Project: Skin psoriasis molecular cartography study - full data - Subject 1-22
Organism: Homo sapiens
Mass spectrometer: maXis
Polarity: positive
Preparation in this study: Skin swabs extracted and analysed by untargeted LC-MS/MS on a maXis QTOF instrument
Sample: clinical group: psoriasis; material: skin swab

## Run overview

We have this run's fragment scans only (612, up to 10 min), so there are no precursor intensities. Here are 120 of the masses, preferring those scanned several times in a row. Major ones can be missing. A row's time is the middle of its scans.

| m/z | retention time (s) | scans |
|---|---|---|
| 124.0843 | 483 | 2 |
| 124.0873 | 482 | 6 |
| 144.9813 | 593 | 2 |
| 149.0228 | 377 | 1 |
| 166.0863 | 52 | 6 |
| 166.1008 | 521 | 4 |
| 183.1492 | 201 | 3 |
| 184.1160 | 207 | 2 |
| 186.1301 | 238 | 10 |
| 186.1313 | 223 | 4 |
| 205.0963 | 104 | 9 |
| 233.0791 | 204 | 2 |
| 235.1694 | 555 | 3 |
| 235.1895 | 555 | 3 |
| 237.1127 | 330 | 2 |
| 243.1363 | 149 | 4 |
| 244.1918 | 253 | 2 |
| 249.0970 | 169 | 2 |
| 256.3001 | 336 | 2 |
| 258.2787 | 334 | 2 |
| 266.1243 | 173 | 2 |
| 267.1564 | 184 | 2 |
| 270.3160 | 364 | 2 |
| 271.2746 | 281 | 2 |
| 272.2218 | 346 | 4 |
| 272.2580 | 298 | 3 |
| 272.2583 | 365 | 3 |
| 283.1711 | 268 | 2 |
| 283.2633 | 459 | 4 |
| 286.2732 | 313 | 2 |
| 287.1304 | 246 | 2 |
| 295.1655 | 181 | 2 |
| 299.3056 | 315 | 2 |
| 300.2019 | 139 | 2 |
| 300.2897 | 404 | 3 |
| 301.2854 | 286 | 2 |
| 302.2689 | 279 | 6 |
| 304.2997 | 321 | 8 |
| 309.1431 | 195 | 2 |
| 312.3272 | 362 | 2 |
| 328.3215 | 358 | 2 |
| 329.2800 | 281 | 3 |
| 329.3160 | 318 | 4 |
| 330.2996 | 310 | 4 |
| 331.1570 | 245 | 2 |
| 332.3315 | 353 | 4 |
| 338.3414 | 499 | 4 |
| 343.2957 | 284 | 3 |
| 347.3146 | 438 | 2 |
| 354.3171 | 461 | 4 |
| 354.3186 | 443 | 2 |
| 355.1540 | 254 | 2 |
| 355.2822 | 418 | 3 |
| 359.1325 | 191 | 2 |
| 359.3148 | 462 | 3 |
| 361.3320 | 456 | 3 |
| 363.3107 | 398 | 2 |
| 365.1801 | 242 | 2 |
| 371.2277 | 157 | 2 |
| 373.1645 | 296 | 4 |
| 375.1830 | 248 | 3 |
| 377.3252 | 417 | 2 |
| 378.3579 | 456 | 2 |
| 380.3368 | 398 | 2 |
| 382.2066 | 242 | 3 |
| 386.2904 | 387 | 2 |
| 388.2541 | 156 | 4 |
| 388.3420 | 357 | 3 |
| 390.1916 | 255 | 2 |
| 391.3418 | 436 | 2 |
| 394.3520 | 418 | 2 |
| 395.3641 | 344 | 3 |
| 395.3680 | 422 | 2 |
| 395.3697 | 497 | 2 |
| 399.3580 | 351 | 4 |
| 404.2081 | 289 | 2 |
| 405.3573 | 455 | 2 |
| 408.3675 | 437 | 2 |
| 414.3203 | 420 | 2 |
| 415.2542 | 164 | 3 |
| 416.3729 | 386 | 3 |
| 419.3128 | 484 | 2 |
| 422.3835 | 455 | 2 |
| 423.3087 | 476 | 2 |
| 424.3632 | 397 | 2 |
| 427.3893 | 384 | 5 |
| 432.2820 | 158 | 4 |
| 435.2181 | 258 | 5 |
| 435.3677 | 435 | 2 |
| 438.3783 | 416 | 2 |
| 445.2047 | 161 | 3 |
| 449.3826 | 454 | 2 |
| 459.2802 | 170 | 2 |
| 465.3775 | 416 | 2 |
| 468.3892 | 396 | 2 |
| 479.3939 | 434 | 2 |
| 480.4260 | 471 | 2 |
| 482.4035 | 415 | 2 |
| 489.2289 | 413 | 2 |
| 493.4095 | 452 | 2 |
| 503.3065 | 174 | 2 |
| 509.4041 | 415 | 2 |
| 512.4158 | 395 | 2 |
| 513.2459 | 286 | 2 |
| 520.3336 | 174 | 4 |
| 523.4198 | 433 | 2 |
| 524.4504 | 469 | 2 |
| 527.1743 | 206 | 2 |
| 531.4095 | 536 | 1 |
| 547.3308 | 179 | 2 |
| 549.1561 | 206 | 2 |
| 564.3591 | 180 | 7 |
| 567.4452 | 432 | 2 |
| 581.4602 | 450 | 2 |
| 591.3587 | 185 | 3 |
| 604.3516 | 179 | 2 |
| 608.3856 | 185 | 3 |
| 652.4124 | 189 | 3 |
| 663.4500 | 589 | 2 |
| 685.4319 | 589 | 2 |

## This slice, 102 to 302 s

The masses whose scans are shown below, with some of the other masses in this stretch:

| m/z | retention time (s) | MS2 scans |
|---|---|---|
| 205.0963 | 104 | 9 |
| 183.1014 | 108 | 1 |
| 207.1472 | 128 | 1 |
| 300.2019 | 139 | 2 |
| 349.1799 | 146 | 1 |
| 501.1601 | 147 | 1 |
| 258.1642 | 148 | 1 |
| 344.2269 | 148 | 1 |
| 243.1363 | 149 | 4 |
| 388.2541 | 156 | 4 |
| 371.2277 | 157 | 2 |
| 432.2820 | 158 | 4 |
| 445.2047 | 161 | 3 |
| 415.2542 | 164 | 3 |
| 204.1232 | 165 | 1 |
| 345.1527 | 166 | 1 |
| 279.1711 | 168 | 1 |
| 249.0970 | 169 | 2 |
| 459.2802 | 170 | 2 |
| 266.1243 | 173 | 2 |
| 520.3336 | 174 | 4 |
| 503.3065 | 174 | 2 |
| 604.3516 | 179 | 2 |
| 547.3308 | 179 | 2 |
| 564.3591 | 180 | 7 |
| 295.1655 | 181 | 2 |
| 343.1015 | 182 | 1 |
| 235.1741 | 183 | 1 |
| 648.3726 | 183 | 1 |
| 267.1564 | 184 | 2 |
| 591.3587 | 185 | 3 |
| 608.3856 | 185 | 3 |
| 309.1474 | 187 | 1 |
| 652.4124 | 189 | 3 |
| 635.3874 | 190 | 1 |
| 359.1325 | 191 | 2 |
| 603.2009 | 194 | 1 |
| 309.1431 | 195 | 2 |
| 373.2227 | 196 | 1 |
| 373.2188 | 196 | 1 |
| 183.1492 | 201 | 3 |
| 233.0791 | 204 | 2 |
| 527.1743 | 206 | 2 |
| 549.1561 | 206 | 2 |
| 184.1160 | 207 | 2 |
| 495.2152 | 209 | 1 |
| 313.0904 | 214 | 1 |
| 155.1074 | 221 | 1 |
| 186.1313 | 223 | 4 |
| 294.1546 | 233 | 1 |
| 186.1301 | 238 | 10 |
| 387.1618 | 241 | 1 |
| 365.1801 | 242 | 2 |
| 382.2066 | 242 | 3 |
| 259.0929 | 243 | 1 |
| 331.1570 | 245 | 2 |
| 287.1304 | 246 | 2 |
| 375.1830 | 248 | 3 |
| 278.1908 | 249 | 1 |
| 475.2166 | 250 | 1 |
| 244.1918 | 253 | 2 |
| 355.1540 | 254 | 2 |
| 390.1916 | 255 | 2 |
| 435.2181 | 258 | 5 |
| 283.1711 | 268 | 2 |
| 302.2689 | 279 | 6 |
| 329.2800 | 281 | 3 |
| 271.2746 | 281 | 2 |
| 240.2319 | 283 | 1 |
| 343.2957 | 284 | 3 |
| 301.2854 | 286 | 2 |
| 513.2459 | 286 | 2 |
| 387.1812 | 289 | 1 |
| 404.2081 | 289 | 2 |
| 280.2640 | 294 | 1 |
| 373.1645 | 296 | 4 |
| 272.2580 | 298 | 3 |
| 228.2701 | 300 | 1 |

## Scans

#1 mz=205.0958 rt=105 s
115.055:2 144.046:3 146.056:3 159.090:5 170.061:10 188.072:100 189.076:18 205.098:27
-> Level 2: Tryptophan | C11H12N2O2 | [M+H]+ | NC(Cc1c[nH]c2ccccc12)C(=O)O.
Peak assignments: 205.098 C11H13N2O2+ precursor; 188.072 C11H10NO2+; 170.061 C11H8NO+; 159.090 C10H11N2+ tryptophan immonium

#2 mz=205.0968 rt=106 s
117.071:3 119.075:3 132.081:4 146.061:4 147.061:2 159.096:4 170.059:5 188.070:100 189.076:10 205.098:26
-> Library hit: Tryptophan; C11H12N2O2; [M+H]+; NC(Cc1c[nH]c2ccccc12)C(=O)O. Class: Organoheterocyclic compounds > Indoles and derivatives.
Peak assignments: 205.098 C11H13N2O2+ precursor; 188.070 C11H10NO2+; 170.059 C11H8NO+; 146.061 C9H8NO+; 132.081 C9H10N+ from *Cc1c[nH]c2ccccc12

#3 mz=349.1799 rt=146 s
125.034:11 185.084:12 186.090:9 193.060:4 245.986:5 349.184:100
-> Best ion formula, uncertain: C14H30NaO8+. Another ion of the same compound would help confirm this.

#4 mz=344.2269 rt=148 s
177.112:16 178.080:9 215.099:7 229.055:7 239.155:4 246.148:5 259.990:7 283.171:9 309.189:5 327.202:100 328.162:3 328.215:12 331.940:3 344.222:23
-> Best structure, with high confidence: heptaethylene glycol, OCCOCCOCCOCCOCCOCCOCCO (C14H30O8, [M+NH4]+). (p = 0.91). Likely class: Organooxygen compounds. This scan alone may not settle the call.
Peak assignments: 327.202 C14H31O8+; 309.189 C14H29O7+; 177.112 C8H17O4+ from *CCOCCOCCOCCO
Ranked candidates for C14H30O8 [M+NH4]+: heptaethylene glycol, OCCOCCOCCOCCOCCOCCOCCO: 91%; not listed: 9%

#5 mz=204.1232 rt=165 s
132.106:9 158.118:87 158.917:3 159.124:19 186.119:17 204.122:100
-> The ion is C9H18NO4+. (p = 1.00).
Peak assignments: 204.122 C9H18NO4+ precursor; 158.118 C8H16NO2+

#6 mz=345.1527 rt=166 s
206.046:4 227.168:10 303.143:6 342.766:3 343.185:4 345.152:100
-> The ion is C14H26NaO8+. Another ion of the same compound would help confirm this.

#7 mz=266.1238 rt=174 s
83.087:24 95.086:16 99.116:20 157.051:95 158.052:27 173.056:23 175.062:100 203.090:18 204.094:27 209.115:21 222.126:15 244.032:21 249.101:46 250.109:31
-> The ion is C10H20NO7+. This scan alone may not settle the call.

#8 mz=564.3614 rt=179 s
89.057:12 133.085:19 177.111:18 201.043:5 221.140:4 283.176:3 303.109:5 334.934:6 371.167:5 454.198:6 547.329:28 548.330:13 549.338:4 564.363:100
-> The ion is C24H54NO13+. (p = 1.00). Likely class: Organooxygen compounds.
Peak assignments: 564.363 C24H54NO13+ precursor; 547.329 C24H51O13+; 303.109 C13H19O8+; 283.176 C12H27O7+; 221.140 C10H21O5+; 201.043 C11H7NO3+•; 177.111 C8H17O4+; 133.085 C6H13O3+

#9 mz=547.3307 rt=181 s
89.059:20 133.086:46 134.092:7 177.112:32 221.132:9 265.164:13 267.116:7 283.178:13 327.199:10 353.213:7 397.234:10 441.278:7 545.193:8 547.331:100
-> Likely dodecaethylene glycol, OCCOCCOCCOCCOCCOCCOCCOCCOCCOCCOCCOCCO (C24H50O13, [M+H]+).

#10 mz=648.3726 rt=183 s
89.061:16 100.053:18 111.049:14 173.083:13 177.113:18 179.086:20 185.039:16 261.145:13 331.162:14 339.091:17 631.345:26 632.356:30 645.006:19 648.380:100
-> Mass differences fit NH3 to 631.345. Low-mass fragments fit 89.061 C4H9O2+. Candidate ion formulas, none certain: C33H55NNaO10+ 0.10.

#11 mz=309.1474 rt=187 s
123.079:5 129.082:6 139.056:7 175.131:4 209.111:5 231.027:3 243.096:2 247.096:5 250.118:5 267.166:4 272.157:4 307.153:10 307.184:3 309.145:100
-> Mass differences fit C6H12O6 to 129.082.

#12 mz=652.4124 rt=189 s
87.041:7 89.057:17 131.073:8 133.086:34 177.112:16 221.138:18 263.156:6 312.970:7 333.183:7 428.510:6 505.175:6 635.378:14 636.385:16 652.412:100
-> The ion is C28H62NO15+. (p = 0.95).
Peak assignments: 652.412 C28H62NO15+ precursor; 333.183 C23H25O2+; 221.138 C10H21O5+; 177.112 C8H17O4+; 133.086 C6H13O3+

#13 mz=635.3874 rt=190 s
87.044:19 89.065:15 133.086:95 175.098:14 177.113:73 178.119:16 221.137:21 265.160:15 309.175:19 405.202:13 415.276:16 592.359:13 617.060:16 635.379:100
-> [M+H]+ of C28H58O15; a weak lead is HO-PEG14-OH, OCCOCCOCCOCCOCCOCCOCCOCCOCCOCCOCCOCCOCCOCCO or something close to it. (p = 0.58).
Peak assignments: 635.379 C28H59O15+ precursor; 265.160 C19H21O+; 221.137 C10H21O5+; 177.113 C8H17O4+; 175.098 C8H15O4+; 133.086 C6H13O3+; 87.044 C4H7O2+
Ranked candidates for C28H58O15 [M+H]+: HO-PEG14-OH, OCCOCCOCCOCCOCCOCCOCCOCCOCCOCCOCCOCCOCCOCCO: 43%; not listed: 57%

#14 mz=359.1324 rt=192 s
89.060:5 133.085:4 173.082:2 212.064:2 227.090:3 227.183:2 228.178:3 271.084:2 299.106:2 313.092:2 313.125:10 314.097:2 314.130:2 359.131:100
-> Best ion formula, uncertain: C14H24NaO9+. Another ion of the same compound would help confirm this. (p = 0.68).
Peak assignments: 359.131 C14H24NaO9+ precursor; 313.125 C13H22NaO7+; 133.085 C6H13O3+; 89.060 C4H9O2+

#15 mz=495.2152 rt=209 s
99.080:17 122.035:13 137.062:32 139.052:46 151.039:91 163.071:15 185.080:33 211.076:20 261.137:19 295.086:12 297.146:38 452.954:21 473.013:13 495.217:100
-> Candidate ion formulas, none certain: C24H35N2O7S+ 0.22.

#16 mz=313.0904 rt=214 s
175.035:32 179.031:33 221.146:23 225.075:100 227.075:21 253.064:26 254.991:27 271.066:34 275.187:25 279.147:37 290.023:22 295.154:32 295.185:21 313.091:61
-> Best ion formula, uncertain: C12H18NaO8+. This scan alone may not settle the call.

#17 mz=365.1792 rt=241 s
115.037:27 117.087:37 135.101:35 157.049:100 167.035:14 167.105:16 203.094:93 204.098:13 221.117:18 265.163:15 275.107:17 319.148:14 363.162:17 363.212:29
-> The ion is C16H29O9+. Another ion of the same compound would help confirm this.

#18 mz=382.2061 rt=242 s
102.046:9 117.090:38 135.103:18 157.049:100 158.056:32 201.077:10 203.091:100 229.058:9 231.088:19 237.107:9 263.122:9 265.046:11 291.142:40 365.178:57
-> Ion C16H32NO9+, likely [M+NH4]+ of C16H28O9; structure open. (p = 0.92).
Peak assignments: 365.178 C16H29O9+; 291.142 C13H23O7+; 203.091 C9H15O5+; 201.077 C9H13O5+; 157.049 C7H9O4+; 117.090 C6H13O2+

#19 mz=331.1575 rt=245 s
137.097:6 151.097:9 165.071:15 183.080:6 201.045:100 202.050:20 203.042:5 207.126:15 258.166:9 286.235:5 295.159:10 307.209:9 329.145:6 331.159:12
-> Ion C19H24ClN2O+, likely [M+H]+ of C19H23ClN2O; structure open. (p = 0.89). Likely class: Benzene and substituted derivatives.
Peak assignments: 331.159 C19H24ClN2O+ precursor; 201.045 C13H10Cl+; 183.080 C13H11O+; 137.097 C9H13O+
Ranked candidates for C19H23ClN2O [M+H]+: 2-[4-[(4-chlorophenyl)-phenylmethyl]piperazin-1-yl]ethanol, OCCN1CCN(C(c2ccccc2)c2ccc(Cl)cc2)CC1: 14%; CN1CCN(C(c2ccccc2)c2ccc(Cl)cc2)CC(O)C1 (in silico): 3%; CN1CCC[N+]([O-])(C(c2ccccc2)c2ccc(Cl)cc2)CC1 (in silico): 3%; not listed: 80%

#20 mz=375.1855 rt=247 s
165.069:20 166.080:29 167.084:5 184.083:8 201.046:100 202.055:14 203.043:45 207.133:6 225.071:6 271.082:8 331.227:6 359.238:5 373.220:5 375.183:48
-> Level 2: Hydroxyzine | C21H27ClN2O2 | [M+H]+ | OCCOCCN1CCN(C(c2ccccc2)c2ccc(Cl)cc2)CC1. Belongs to Benzenoids > Benzene and substituted derivatives.
Peak assignments: 375.183 C21H28ClN2O2+ precursor; 202.055 C13H11Cl+•; 201.046 C13H10Cl+ from *C(c1ccccc1)c1ccc(Cl)cc1

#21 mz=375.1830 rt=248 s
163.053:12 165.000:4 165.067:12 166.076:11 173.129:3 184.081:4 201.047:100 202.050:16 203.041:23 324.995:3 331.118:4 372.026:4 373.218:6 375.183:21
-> Best structure, with high confidence: Hydroxyzine, OCCOCCN1CCN(C(c2ccccc2)c2ccc(Cl)cc2)CC1 (C21H27ClN2O2, [M+H]+). (p = 0.92). Likely class: Benzene and substituted derivatives.
Peak assignments: 201.047 C13H10Cl+ from *C(c1ccccc1)c1ccc(Cl)cc1; 163.053 C13H7+
Ranked candidates for C21H27ClN2O2 [M+H]+: Hydroxyzine, OCCOCCN1CCN(C(c2ccccc2)c2ccc(Cl)cc2)CC1: 92%; not listed: 8%

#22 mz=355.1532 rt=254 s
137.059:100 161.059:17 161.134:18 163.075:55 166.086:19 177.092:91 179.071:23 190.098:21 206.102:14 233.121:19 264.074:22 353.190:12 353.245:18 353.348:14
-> Ion C21H23O5+, likely [M+H]+ of C21H22O5; structure open. (p = 0.87).
Peak assignments: 190.098 C12H14O2+•; 179.071 C10H11O3+; 177.092 C11H13O2+; 163.075 C10H11O2+; 161.059 C10H9O2+; 137.059 C8H9O2+

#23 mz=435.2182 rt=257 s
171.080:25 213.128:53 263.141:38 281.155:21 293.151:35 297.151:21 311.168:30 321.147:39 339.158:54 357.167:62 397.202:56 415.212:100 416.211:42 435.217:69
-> Tentative: Triamcinolone acetonide (C24H31FO6, [M+H]+), C1CC2=CC(=O)C=CC2(C)C2(F)C(O)CC3(C)C(CC4OC(C)(C)OC43C(=O)CO)C12, or a close isomer. Ambiguous: CC1(C)OC2CC3C4CC=C5CC(=O)C=CC5(C)C4(F)C(O)CC3(C)C2(C(=O)CO)O1 fits too.
Peak assignments: 435.217 C24H32FO6+ precursor; 415.212 C24H31O6+; 357.167 C21H25O5+; 297.151 C16H22FO4+

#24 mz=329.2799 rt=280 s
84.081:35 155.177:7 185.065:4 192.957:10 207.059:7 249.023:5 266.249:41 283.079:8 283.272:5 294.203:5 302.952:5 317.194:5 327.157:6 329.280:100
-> The ion is C18H37N2O3+. (p = 0.97).
Peak assignments: 329.280 C18H37N2O3+ precursor; 283.272 C17H35N2O+; 266.249 C17H32NO+; 84.081 C5H10N+
Ranked candidates for C18H36N2O3 [M+H]+: Lauroyl Lysine, CCCCCCCCCCCC(=O)NCCCCC(N)C(=O)O: 16%; not listed: 84%

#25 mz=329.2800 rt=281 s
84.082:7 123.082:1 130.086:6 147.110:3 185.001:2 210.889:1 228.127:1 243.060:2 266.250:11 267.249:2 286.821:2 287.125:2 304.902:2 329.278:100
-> The ion is C18H37N2O3+. This scan alone may not settle the call.

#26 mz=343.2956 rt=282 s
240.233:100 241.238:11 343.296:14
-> The ion is C19H39N2O3+. (p = 1.00). Likely class: Carboxylic acids and derivatives.
Peak assignments: 343.296 C19H39N2O3+ precursor; 240.233 C15H30NO+

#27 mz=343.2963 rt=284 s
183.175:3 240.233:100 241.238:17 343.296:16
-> The ion is C19H39N2O3+. (p = 1.00). Likely class: Carboxylic acids and derivatives.
Peak assignments: 343.296 C19H39N2O3+ precursor; 240.233 C15H30NO+

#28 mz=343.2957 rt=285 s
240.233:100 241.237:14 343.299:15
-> The ion is C19H39N2O3+. (p = 1.00). Likely class: Carboxylic acids and derivatives.
Peak assignments: 343.299 C19H39N2O3+ precursor; 240.233 C15H30NO+

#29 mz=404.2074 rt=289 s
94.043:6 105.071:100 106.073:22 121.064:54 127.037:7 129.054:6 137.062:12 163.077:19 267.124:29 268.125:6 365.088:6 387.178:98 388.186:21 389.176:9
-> Ion C22H30NO6+, likely [M+NH4]+ of C22H26O6; structure open. (p = 0.93).
Peak assignments: 388.186 C22H28O6+•; 387.178 C22H27O6+; 267.124 C14H19O5+; 129.054 C6H9O3+; 121.064 C8H9O+; 105.071 C8H9+
Ranked candidates for C22H26O6 [M+NH4]+: Cc1ccc(C2OC3COC(c4ccc(C)cc4)OC3C(C(O)CO)O2)cc1: 47%; CC1(c2ccccc2)OC2COC(C)(c3ccccc3)OC2C(C(O)CO)O1: 5%; Cc1ccc(C2OCC(C3OC(c4ccc(C)cc4)OC3C(O)CO)O2)cc1: 5%; Cc1ccc(C2OCC(C(O)C(O)C3COC(c4ccc(C)cc4)O3)O2)cc1: 4%; Cc1ccccc1C1OC2COC(c3ccccc3C)OC2C(C(O)CO)O1: 3%; not listed: 36%

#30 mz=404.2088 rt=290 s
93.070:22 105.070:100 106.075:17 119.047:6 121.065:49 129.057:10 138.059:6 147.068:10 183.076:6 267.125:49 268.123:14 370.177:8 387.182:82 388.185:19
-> The ion is C22H30NO6+. (p = 1.00).
Peak assignments: 387.182 C22H27O6+; 268.123 C21H16+•; 267.125 C17H17NO2+•; 121.065 C8H9O+; 105.070 C8H9+; 93.070 C7H9+

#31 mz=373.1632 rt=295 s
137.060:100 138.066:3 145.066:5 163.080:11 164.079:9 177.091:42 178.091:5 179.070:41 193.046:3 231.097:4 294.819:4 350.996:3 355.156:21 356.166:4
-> [M+H]+, C21H24O6, COc1cc(CCC(=O)CC(=O)CCc2ccc(O)c(OC)c2)ccc1O, Tetrahydrocurcumin [level 2]. (Phenylpropanoids and polyketides > Diarylheptanoids).
Peak assignments: 355.156 C21H23O5+; 179.070 C10H11O3+ from *C(=O)CCc1ccc(O)c(OC)c1; 177.091 C11H13O2+; 137.060 C8H9O2+ from *Cc1ccc(O)c(OC)c1

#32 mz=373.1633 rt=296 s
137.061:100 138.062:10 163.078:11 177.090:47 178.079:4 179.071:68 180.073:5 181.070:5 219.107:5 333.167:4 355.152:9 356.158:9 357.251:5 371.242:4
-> Putatively Tetrahydrocurcumin (C21H24O6, [M+H]+): COc1cc(CCC(=O)CC(=O)CCc2ccc(O)c(OC)c2)ccc1O. (Diarylheptanoids).
Peak assignments: 355.152 C21H23O5+; 179.071 C10H11O3+ from *C(=O)CCc1ccc(O)c(OC)c1; 177.090 C11H13O2+

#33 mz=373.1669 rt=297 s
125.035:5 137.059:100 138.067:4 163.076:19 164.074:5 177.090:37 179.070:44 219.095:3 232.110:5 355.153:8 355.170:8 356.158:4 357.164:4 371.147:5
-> [M+H]+ of C21H24O6. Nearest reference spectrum Tetrahydrocurcumin, COc1cc(CCC(=O)CC(=O)CCc2ccc(O)c(OC)c2)ccc1O; the fit is partial, so an isomer is as likely. (Phenylpropanoids and polyketides / Diarylheptanoids).
Peak assignments: 355.153 C21H23O5+; 179.070 C10H11O3+; 177.090 C11H13O2+; 163.076 C10H11O2+; 137.059 C8H9O2+

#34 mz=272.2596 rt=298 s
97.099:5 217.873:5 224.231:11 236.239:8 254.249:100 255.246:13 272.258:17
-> Ion C16H34NO2+, likely [M+H]+ of C16H33NO2; structure open. (p = 0.95).
Peak assignments: 272.258 C16H34NO2+ precursor; 254.249 C16H32NO+; 236.239 C16H30N+

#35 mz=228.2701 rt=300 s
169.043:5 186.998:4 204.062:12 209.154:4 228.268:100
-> Best ion formula, uncertain: C15H34N+. This scan alone may not settle the call.

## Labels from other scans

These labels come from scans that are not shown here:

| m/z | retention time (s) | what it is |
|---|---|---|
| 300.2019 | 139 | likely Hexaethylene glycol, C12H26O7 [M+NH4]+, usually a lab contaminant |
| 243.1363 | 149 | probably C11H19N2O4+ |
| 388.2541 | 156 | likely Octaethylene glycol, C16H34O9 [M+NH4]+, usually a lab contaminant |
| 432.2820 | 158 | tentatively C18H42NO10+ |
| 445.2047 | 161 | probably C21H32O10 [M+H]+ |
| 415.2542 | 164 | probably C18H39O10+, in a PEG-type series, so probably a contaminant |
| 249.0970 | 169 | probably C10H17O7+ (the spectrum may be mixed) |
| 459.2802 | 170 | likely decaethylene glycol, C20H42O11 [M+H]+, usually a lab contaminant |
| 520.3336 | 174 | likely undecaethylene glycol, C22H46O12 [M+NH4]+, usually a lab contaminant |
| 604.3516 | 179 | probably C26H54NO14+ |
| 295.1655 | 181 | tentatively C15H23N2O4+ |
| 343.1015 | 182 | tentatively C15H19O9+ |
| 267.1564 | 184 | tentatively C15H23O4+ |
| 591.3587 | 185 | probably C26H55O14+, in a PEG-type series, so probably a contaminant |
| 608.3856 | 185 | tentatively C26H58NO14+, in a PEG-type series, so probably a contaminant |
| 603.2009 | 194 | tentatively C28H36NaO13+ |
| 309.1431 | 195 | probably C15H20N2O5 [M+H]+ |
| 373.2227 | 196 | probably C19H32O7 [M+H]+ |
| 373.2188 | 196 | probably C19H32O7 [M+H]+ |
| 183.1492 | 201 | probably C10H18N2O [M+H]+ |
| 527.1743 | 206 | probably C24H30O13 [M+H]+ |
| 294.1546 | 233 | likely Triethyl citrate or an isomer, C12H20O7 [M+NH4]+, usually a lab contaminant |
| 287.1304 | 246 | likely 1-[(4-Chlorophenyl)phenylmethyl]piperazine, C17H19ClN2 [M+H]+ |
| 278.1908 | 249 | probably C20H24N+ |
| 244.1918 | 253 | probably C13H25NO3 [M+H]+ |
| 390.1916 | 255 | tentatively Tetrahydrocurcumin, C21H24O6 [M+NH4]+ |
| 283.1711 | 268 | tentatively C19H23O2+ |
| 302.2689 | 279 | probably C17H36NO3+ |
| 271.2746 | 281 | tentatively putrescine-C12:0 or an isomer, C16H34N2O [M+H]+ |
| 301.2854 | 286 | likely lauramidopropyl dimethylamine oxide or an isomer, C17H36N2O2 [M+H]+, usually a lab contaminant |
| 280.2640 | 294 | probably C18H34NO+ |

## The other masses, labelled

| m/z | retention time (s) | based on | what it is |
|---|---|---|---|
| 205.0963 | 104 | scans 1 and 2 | putatively Tryptophan, C11H12N2O2 [M+H]+ |
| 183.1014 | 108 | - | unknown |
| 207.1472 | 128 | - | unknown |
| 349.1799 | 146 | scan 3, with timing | probably [M+Na]+ of the molecule that gives 344.2269 (likely heptaethylene glycol), usually a lab contaminant |
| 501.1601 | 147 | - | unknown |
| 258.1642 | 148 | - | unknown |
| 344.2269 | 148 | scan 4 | likely heptaethylene glycol, C14H30O8 [M+NH4]+, usually a lab contaminant |
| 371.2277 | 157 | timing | probably [M+H]+ of the molecule that gives 388.2541 (likely Octaethylene glycol), usually a lab contaminant |
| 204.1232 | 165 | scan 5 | C9H18NO4+ |
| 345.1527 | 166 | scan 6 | probably C14H26NaO8+ |
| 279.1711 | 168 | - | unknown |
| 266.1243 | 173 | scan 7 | probably C10H20NO7+ |
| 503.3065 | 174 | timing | probably [M+H]+ of the molecule that gives 520.3336 (likely undecaethylene glycol), usually a lab contaminant |
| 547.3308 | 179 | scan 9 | likely dodecaethylene glycol, C24H50O13 [M+H]+, usually a lab contaminant |
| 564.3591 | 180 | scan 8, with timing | probably [M+NH4]+ of the molecule that gives 547.3308 (likely dodecaethylene glycol), usually a lab contaminant |
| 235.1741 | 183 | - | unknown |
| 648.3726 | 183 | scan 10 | unknown |
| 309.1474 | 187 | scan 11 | unknown |
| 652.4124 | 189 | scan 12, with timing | probably [M+NH4]+ of the molecule that gives 635.3874 (tentatively HO-PEG14-OH or an isomer), usually a lab contaminant |
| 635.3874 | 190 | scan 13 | tentatively HO-PEG14-OH or an isomer, C28H58O15 [M+H]+, usually a lab contaminant |
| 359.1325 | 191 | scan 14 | tentatively C14H24NaO9+ |
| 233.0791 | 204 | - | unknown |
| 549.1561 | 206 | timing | probably [M+Na]+ of the molecule that gives 527.1743 (C24H30O13) |
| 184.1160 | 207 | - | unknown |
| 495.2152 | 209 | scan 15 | unknown |
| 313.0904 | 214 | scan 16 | tentatively C12H18NaO8+ |
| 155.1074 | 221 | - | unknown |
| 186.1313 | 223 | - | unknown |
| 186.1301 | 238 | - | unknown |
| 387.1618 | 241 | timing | probably [M+Na]+ of the molecule that gives 382.2066 (C16H28O9) |
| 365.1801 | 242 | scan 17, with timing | probably [M+H]+ of the molecule that gives 382.2066 (C16H28O9) |
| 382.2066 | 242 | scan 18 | probably C16H28O9 [M+NH4]+ |
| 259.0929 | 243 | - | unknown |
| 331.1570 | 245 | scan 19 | probably C19H23ClN2O [M+H]+ |
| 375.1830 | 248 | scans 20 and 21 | putatively Hydroxyzine, C21H27ClN2O2 [M+H]+ |
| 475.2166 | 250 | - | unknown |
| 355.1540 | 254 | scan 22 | probably C21H22O5 [M+H]+ |
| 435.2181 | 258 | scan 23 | tentatively Triamcinolone acetonide or an isomer, C24H31FO6 [M+H]+ |
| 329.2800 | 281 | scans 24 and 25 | C18H37N2O3+ |
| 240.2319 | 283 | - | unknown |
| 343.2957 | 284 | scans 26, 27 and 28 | C19H39N2O3+ |
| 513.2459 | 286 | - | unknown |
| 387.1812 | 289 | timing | probably [M+H]+ of the molecule that gives 404.2081 (C22H26O6) |
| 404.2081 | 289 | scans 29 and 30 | probably C22H26O6 [M+NH4]+ |
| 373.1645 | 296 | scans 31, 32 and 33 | putatively Tetrahydrocurcumin, C21H24O6 [M+H]+ |
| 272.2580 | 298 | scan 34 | probably C16H33NO2 [M+H]+ |
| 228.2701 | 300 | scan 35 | tentatively C15H34N+ |

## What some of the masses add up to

- At 148 s, 2 masses probably come from one molecule, likely heptaethylene glycol (C14H30O8), usually a lab contaminant: 344.2269 [M+NH4]+ and 349.1799 [M+Na]+.
- At 156 s, 2 masses probably come from one molecule, likely Octaethylene glycol (C16H34O9), usually a lab contaminant: 388.2541 [M+NH4]+ and 371.2277 [M+H]+.
- At 174 s, 2 masses probably come from one molecule, likely undecaethylene glycol (C22H46O12), usually a lab contaminant: 520.3336 [M+NH4]+ and 503.3065 [M+H]+.
- At 179 s, 2 masses probably come from one molecule, likely dodecaethylene glycol (C24H50O13), usually a lab contaminant: 547.3308 [M+H]+ and 564.3591 [M+NH4]+.
- At 190 s, 2 masses probably come from one molecule, tentatively HO-PEG14-OH or an isomer (C28H58O15), usually a lab contaminant: 635.3874 [M+H]+ and 652.4124 [M+NH4]+.
- At 206 s, 2 masses probably come from one molecule, C24H30O13: 527.1743 [M+H]+ and 549.1561 [M+Na]+.
- At 242 s, 3 masses probably come from one molecule, C16H28O9: 382.2066 [M+NH4]+, 365.1801 [M+H]+ and 387.1618 [M+Na]+.
- At 289 s, 2 masses probably come from one molecule, C22H26O6: 404.2081 [M+NH4]+ and 387.1812 [M+H]+.